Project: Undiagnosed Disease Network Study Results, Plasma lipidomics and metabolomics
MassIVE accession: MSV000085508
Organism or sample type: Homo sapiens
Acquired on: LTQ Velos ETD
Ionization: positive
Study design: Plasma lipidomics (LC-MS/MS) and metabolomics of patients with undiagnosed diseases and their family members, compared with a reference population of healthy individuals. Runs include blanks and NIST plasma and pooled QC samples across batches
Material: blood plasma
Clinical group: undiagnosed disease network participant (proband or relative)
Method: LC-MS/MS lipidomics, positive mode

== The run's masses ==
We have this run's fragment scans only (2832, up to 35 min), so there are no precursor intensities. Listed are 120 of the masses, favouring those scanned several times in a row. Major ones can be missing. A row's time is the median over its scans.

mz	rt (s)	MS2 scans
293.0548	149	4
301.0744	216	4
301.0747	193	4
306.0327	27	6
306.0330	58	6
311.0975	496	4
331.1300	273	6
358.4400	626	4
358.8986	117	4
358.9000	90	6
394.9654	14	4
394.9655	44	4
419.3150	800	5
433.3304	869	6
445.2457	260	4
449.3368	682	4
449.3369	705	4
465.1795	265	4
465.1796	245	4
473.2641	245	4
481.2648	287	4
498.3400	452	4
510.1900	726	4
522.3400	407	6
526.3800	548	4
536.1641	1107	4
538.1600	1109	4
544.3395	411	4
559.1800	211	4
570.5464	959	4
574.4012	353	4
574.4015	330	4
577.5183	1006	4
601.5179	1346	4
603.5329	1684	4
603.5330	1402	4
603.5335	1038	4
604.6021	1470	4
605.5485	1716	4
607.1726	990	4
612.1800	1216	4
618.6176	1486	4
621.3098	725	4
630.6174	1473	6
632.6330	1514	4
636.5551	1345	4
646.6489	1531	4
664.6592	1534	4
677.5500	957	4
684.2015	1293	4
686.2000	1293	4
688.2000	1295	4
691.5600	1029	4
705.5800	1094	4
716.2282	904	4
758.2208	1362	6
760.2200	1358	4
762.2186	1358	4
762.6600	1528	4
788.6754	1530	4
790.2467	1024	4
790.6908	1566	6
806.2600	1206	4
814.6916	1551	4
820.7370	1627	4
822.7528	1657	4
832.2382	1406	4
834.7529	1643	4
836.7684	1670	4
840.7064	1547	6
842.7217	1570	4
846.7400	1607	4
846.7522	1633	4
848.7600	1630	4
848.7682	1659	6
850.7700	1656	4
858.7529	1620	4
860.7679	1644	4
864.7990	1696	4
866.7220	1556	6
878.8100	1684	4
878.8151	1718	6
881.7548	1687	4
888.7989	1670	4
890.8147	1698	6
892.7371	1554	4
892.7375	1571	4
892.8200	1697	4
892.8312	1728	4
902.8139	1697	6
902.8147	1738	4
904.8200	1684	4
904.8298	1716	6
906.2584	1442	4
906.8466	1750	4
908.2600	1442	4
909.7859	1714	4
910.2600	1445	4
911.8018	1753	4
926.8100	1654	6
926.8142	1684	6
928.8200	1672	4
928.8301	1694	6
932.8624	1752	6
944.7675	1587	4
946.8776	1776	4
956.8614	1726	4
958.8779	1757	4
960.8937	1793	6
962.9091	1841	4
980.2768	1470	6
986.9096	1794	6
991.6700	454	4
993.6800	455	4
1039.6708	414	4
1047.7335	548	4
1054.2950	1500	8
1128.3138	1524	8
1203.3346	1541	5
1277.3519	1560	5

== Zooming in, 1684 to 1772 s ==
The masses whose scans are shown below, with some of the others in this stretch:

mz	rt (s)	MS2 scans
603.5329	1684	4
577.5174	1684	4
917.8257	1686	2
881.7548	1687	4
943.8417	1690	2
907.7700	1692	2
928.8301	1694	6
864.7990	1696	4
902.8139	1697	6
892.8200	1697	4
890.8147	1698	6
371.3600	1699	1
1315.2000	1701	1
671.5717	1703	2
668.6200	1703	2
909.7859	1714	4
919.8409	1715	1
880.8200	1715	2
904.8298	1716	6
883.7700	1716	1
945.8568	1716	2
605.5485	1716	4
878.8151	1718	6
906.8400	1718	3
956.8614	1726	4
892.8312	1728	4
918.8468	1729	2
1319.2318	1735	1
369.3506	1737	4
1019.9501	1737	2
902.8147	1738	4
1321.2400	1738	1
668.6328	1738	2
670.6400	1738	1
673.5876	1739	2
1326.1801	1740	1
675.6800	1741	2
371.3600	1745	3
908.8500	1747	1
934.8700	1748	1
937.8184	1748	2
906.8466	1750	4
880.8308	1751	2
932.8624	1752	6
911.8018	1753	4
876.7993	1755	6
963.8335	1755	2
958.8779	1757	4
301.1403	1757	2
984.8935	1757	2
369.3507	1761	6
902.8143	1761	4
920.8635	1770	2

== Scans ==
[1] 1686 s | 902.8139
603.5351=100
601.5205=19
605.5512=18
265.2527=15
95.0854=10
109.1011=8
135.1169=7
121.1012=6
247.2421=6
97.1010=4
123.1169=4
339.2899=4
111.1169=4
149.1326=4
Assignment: Level 3: TG 54:3 | C57H104O6 | [M+NH4]+.
Fragment ions:
  95.0854: C7H11+
  97.1010: C7H13+
  109.1011: C8H13+
  121.1012: C9H13+
  135.1169: C10H15+
  247.2421: C18H31+
  265.2527: C18H33O+
  601.5205: C39H69O4+
  603.5351: C39H71O4+
  605.5512: C39H73O4+

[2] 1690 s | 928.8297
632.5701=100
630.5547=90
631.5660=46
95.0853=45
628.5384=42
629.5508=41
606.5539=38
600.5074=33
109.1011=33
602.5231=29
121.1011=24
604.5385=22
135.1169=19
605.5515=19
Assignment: triacylglycerol; TG 56:4; C59H106O6; [M+NH4]+.
Fragment ions:
  95.0853: C7H11+
  109.1011: C8H13+
  121.1011: C9H13+
  135.1169: C10H15+
  605.5515: C39H73O4+
  629.5508: C41H73O4+
  631.5660: C41H75O4+

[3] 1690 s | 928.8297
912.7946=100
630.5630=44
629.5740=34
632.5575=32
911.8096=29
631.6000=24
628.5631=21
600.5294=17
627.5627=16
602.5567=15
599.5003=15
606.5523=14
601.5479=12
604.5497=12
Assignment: The ion is C59H110NO6+.

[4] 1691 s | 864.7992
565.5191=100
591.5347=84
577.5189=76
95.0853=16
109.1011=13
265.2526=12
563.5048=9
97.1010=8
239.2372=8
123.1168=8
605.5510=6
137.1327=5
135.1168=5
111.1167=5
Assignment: triacylglycerol; TG 51:1; C54H102O6; [M+NH4]+.
Fragment ions:
  95.0853: C7H11+
  97.1010: C7H13+
  109.1011: C8H13+
  111.1167: C8H15+
  123.1168: C9H15+
  135.1168: C10H15+
  137.1327: C10H17+
  239.2372: C16H31O+
  265.2526: C18H33O+
  563.5048: C36H67O4+
  565.5191: C36H69O4+
  577.5189: C37H69O4+
  591.5347: C38H71O4+
  605.5510: C39H73O4+

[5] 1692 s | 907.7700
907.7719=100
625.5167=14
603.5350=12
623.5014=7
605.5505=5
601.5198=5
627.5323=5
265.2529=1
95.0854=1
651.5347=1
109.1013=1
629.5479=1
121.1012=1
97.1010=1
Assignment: Appears at about the same time as scan 1, and together they fit one molecule, C57H104O6, as [M+NH4]+ there and [M+Na]+ here. That would make the ion C57H104NaO6+.
Fragment ions:
  95.0854: C7H11+
  109.1013: C8H13+
  121.1012: C9H13+
  265.2529: C18H33O+
  601.5198: C39H69O4+
  623.5014: C39H68NaO4+
  651.5347: C41H72NaO4+
  907.7719: precursor

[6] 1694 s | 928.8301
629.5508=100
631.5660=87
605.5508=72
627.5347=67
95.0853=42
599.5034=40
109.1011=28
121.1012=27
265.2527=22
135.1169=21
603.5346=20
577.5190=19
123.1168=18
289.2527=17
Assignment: triacylglycerol; TG 56:4; C59H106O6; [M+NH4]+.
Fragment ions:
  95.0853: C7H11+
  109.1011: C8H13+
  121.1012: C9H13+
  123.1168: C9H15+
  135.1169: C10H15+
  265.2527: C18H33O+
  289.2527: C20H33O+
  577.5190: C37H69O4+
  599.5034: C39H67O4+
  603.5346: C39H71O4+
  605.5508: C39H73O4+
  627.5347: C41H71O4+
  629.5508: C41H73O4+
  631.5660: C41H75O4+

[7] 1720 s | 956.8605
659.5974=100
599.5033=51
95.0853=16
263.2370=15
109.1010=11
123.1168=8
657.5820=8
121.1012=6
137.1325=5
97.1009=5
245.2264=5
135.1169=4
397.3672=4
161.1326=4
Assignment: Lipid: TG 58:4 (C61H110O6, [M+NH4]+).
Fragment ions:
  95.0853: C7H11+
  97.1009: C7H13+
  109.1010: C8H13+
  121.1012: C9H13+
  123.1168: C9H15+
  135.1169: C10H15+
  137.1325: C10H17+
  245.2264: C18H29+
  263.2370: C18H31O+
  397.3672: C25H49O3+
  599.5033: C39H67O4+
  657.5820: C43H77O4+
  659.5974: C43H79O4+

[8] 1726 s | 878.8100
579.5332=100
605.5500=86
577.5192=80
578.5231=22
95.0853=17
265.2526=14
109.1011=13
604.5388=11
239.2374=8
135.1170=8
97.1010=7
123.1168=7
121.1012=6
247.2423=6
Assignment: Ion C55H108NO6+, likely [M+NH4]+ of C55H104O6; structure open. Class: Glycerolipids.
Fragment ions:
  95.0853: C7H11+
  97.1010: C7H13+
  109.1011: C8H13+
  121.1012: C9H13+
  123.1168: C9H15+
  135.1170: C10H15+
  239.2374: C16H31O+
  247.2423: C18H31+
  265.2526: C18H33O+
  577.5192: C37H69O4+
  579.5332: C37H71O4+
  605.5500: C39H73O4+

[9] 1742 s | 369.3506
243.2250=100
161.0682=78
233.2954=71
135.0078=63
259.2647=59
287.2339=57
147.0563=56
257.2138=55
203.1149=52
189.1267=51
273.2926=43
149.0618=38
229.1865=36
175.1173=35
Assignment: The ion is C27H45+. This scan alone may not settle the call. Some main peaks are unassigned, so the spectrum may be mixed.

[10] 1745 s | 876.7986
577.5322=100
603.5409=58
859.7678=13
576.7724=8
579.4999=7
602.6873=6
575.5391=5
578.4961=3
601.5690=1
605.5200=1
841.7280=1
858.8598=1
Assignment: The ion is C55H106NO6+.

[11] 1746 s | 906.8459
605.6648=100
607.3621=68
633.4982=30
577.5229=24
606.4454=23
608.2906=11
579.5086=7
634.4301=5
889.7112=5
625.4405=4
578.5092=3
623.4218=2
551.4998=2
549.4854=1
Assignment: The ion is C57H112NO6+. Some main peaks are unassigned, so the spectrum may be mixed.

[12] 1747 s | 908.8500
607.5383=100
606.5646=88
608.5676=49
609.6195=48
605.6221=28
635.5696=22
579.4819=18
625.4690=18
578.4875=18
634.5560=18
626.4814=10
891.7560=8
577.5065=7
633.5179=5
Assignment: Best ion formula, uncertain: C57H112NO6+. What was isolated is the M+2 isotope of that ion.

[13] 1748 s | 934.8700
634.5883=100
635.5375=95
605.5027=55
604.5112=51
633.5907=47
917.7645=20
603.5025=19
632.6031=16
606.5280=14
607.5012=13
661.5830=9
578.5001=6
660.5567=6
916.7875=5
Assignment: The ion is C59H114NO6+. What was isolated is the M+2 isotope of that ion.

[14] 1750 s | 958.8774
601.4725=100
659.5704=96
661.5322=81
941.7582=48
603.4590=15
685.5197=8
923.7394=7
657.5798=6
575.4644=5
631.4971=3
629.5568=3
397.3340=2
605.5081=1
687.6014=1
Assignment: Best ion formula, uncertain: C61H116NO6+. Some main peaks are unassigned, so the spectrum may be mixed.

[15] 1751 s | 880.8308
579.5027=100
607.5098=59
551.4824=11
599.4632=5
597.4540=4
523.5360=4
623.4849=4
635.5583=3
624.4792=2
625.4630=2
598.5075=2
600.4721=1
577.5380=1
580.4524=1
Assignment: Best ion formula, uncertain: C55H110NO6+. Some main peaks are unassigned, so the spectrum may be mixed.

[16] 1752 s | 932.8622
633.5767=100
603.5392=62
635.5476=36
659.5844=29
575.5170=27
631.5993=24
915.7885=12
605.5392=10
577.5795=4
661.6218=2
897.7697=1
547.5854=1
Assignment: The ion is C59H114NO6+.

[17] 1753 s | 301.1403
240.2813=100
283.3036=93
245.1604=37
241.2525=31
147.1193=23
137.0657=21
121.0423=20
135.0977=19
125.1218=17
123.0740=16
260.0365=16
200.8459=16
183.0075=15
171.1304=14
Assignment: Best ion formula, uncertain: C16H22NaO4+. This scan alone may not settle the call.

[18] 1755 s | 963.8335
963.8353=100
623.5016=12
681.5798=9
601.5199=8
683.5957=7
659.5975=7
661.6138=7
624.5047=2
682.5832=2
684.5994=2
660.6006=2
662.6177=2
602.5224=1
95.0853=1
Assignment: Best ion formula, uncertain: C61H112NaO6+.
Fragment ions:
  95.0853: C7H11+
  601.5199: C39H69O4+
  623.5016: C39H68NaO4+
  661.6138: C43H81O4+
  963.8353: precursor

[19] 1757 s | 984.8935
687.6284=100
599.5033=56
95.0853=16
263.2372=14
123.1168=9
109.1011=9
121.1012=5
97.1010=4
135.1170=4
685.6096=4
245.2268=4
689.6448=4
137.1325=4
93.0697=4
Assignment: [M+NH4]+ of TG 60:4, C63H114O6 (rule-based lipid annotation).
Fragment ions:
  95.0853: C7H11+
  97.1010: C7H13+
  109.1011: C8H13+
  121.1012: C9H13+
  123.1168: C9H15+
  135.1170: C10H15+
  263.2372: C18H31O+
  599.5033: C39H67O4+
  687.6284: C45H83O4+

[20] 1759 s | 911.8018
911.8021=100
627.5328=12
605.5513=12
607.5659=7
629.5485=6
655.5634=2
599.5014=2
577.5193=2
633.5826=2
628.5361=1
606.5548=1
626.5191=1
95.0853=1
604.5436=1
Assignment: Ion C57H108NaO6+, likely [M+Na]+ of C57H108O6; structure open.
Fragment ions:
  95.0853: C7H11+
  577.5193: C37H69O4+
  599.5014: C37H68NaO4+
  605.5513: C39H73O4+
  627.5328: C39H72NaO4+
  633.5826: C41H77O4+
  655.5634: C41H76NaO4+
  911.8021: precursor

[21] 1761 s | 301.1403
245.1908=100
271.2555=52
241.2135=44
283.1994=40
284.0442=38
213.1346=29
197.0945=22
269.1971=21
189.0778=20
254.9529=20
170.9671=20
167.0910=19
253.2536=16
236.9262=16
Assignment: Best ion formula, uncertain: C16H22NaO4+. This scan alone may not settle the call. Some main peaks are unassigned, so the spectrum may be mixed.

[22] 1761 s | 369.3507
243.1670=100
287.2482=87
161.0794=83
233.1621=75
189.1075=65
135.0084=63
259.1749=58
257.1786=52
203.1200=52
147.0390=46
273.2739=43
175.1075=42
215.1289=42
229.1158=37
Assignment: The ion is C27H45+. This scan alone may not settle the call. Some main peaks are unassigned, so the spectrum may be mixed.

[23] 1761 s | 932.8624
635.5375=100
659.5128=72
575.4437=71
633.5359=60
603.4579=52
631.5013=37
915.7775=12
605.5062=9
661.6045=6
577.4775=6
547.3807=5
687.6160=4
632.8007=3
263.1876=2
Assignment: Best ion formula, uncertain: C59H114NO6+. Some main peaks are unassigned, so the spectrum may be mixed.

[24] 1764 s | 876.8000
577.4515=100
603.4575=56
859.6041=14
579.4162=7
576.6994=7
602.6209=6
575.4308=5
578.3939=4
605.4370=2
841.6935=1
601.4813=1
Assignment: Best ion formula, uncertain: C55H106NO6+. This scan alone may not settle the call. Some main peaks are unassigned, so the spectrum may be mixed.

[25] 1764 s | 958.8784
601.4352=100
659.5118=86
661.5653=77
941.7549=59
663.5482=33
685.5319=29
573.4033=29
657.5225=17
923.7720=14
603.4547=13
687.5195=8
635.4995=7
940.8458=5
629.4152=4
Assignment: Best ion formula, uncertain: C61H116NO6+. Some main peaks are unassigned, so the spectrum may be mixed.

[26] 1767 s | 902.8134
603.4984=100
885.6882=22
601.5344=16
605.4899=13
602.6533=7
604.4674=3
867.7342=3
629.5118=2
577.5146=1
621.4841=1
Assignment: Best ion formula, uncertain: C57H108NO6+.
Fragment ions:
  603.4984: C38H67O5+

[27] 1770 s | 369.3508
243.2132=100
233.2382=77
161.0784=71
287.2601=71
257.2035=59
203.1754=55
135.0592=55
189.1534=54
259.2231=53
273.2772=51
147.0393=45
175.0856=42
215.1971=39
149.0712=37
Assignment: The ion is C27H45+. This scan alone may not settle the call. Some main peaks are unassigned, so the spectrum may be mixed.

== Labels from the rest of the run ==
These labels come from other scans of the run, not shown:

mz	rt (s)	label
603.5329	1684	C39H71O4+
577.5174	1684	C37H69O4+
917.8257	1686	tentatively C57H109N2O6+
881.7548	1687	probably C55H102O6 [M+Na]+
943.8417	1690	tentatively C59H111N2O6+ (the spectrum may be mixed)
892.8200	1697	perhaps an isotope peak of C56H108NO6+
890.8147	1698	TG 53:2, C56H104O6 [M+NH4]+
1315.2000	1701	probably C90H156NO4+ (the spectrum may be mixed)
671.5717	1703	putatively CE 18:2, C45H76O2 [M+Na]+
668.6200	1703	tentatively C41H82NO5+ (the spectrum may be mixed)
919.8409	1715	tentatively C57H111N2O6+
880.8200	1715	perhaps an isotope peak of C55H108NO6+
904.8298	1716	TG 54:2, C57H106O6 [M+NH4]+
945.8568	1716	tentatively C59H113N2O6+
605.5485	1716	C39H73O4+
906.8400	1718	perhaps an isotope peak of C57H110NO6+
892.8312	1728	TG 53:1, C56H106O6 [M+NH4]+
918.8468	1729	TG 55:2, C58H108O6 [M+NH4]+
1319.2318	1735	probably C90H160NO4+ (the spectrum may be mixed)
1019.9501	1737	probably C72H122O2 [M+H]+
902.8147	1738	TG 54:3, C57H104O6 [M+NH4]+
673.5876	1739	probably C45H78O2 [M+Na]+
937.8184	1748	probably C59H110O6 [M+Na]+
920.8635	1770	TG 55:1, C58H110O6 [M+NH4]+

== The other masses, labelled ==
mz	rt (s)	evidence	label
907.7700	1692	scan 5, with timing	probably [M+Na]+ of the molecule that gives 902.8139 (TG 54:3)
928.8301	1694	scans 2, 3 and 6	TG 56:4, C59H106O6 [M+NH4]+
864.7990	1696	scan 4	TG 51:1, C54H102O6 [M+NH4]+
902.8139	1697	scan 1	TG 54:3, C57H104O6 [M+NH4]+
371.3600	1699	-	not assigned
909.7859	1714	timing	probably [M+Na]+ of the molecule that gives 904.8298 (TG 54:2)
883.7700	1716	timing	probably [M+Na]+ of the molecule that gives 878.8151 (C55H104O6)
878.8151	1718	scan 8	probably C55H104O6 [M+NH4]+
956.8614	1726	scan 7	TG 58:4, C61H110O6 [M+NH4]+
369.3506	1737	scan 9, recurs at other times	probably C27H45+ (the spectrum may be mixed) (perhaps background, or a peak's tail)
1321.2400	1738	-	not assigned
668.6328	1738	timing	probably [M+NH4]+ of the molecule that gives 673.5876 (C45H78O2)
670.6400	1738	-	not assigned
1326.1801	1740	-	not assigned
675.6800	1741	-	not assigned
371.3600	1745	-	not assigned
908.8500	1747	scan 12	perhaps an isotope peak of C57H112NO6+
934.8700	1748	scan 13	perhaps an isotope peak of C59H114NO6+
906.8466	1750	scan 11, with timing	probably [M+NH4]+ of the molecule that gives 911.8018 (C57H108O6)
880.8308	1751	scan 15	tentatively C55H110NO6+ (the spectrum may be mixed)
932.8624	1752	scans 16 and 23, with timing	probably [M+NH4]+ of the molecule that gives 937.8184 (C59H110O6)
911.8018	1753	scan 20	probably C57H108O6 [M+Na]+
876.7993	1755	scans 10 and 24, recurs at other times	probably C55H106NO6+ (perhaps background, or a peak's tail)
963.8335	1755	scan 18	tentatively C61H112NaO6+
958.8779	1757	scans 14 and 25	tentatively C61H116NO6+ (the spectrum may be mixed)
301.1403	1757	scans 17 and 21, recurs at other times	tentatively C16H22NaO4+ (perhaps background, or a peak's tail)
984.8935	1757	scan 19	TG 60:4, C63H114O6 [M+NH4]+
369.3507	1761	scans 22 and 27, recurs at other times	probably C27H45+ (the spectrum may be mixed) (perhaps background, or a peak's tail)
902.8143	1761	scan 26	tentatively C57H108NO6+

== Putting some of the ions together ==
- At 1697 s, 2 masses probably come from one molecule, TG 54:3 (C57H104O6): 902.8139 [M+NH4]+ and 907.7700 [M+Na]+.
- At 1716 s, 2 masses probably come from one molecule, TG 54:2 (C57H106O6): 904.8298 [M+NH4]+ and 909.7859 [M+Na]+.
- At 1718 s, 2 masses probably come from one molecule, C55H104O6: 878.8151 [M+NH4]+ and 883.7700 [M+Na]+.
- At 1739 s, 2 masses probably come from one molecule, C45H78O2: 673.5876 [M+Na]+ and 668.6328 [M+NH4]+.
- At 1748 s, 2 masses probably come from one molecule, C59H110O6: 937.8184 [M+Na]+ and 932.8624 [M+NH4]+.
- At 1753 s, 2 masses probably come from one molecule, C57H108O6: 911.8018 [M+Na]+ and 906.8466 [M+NH4]+.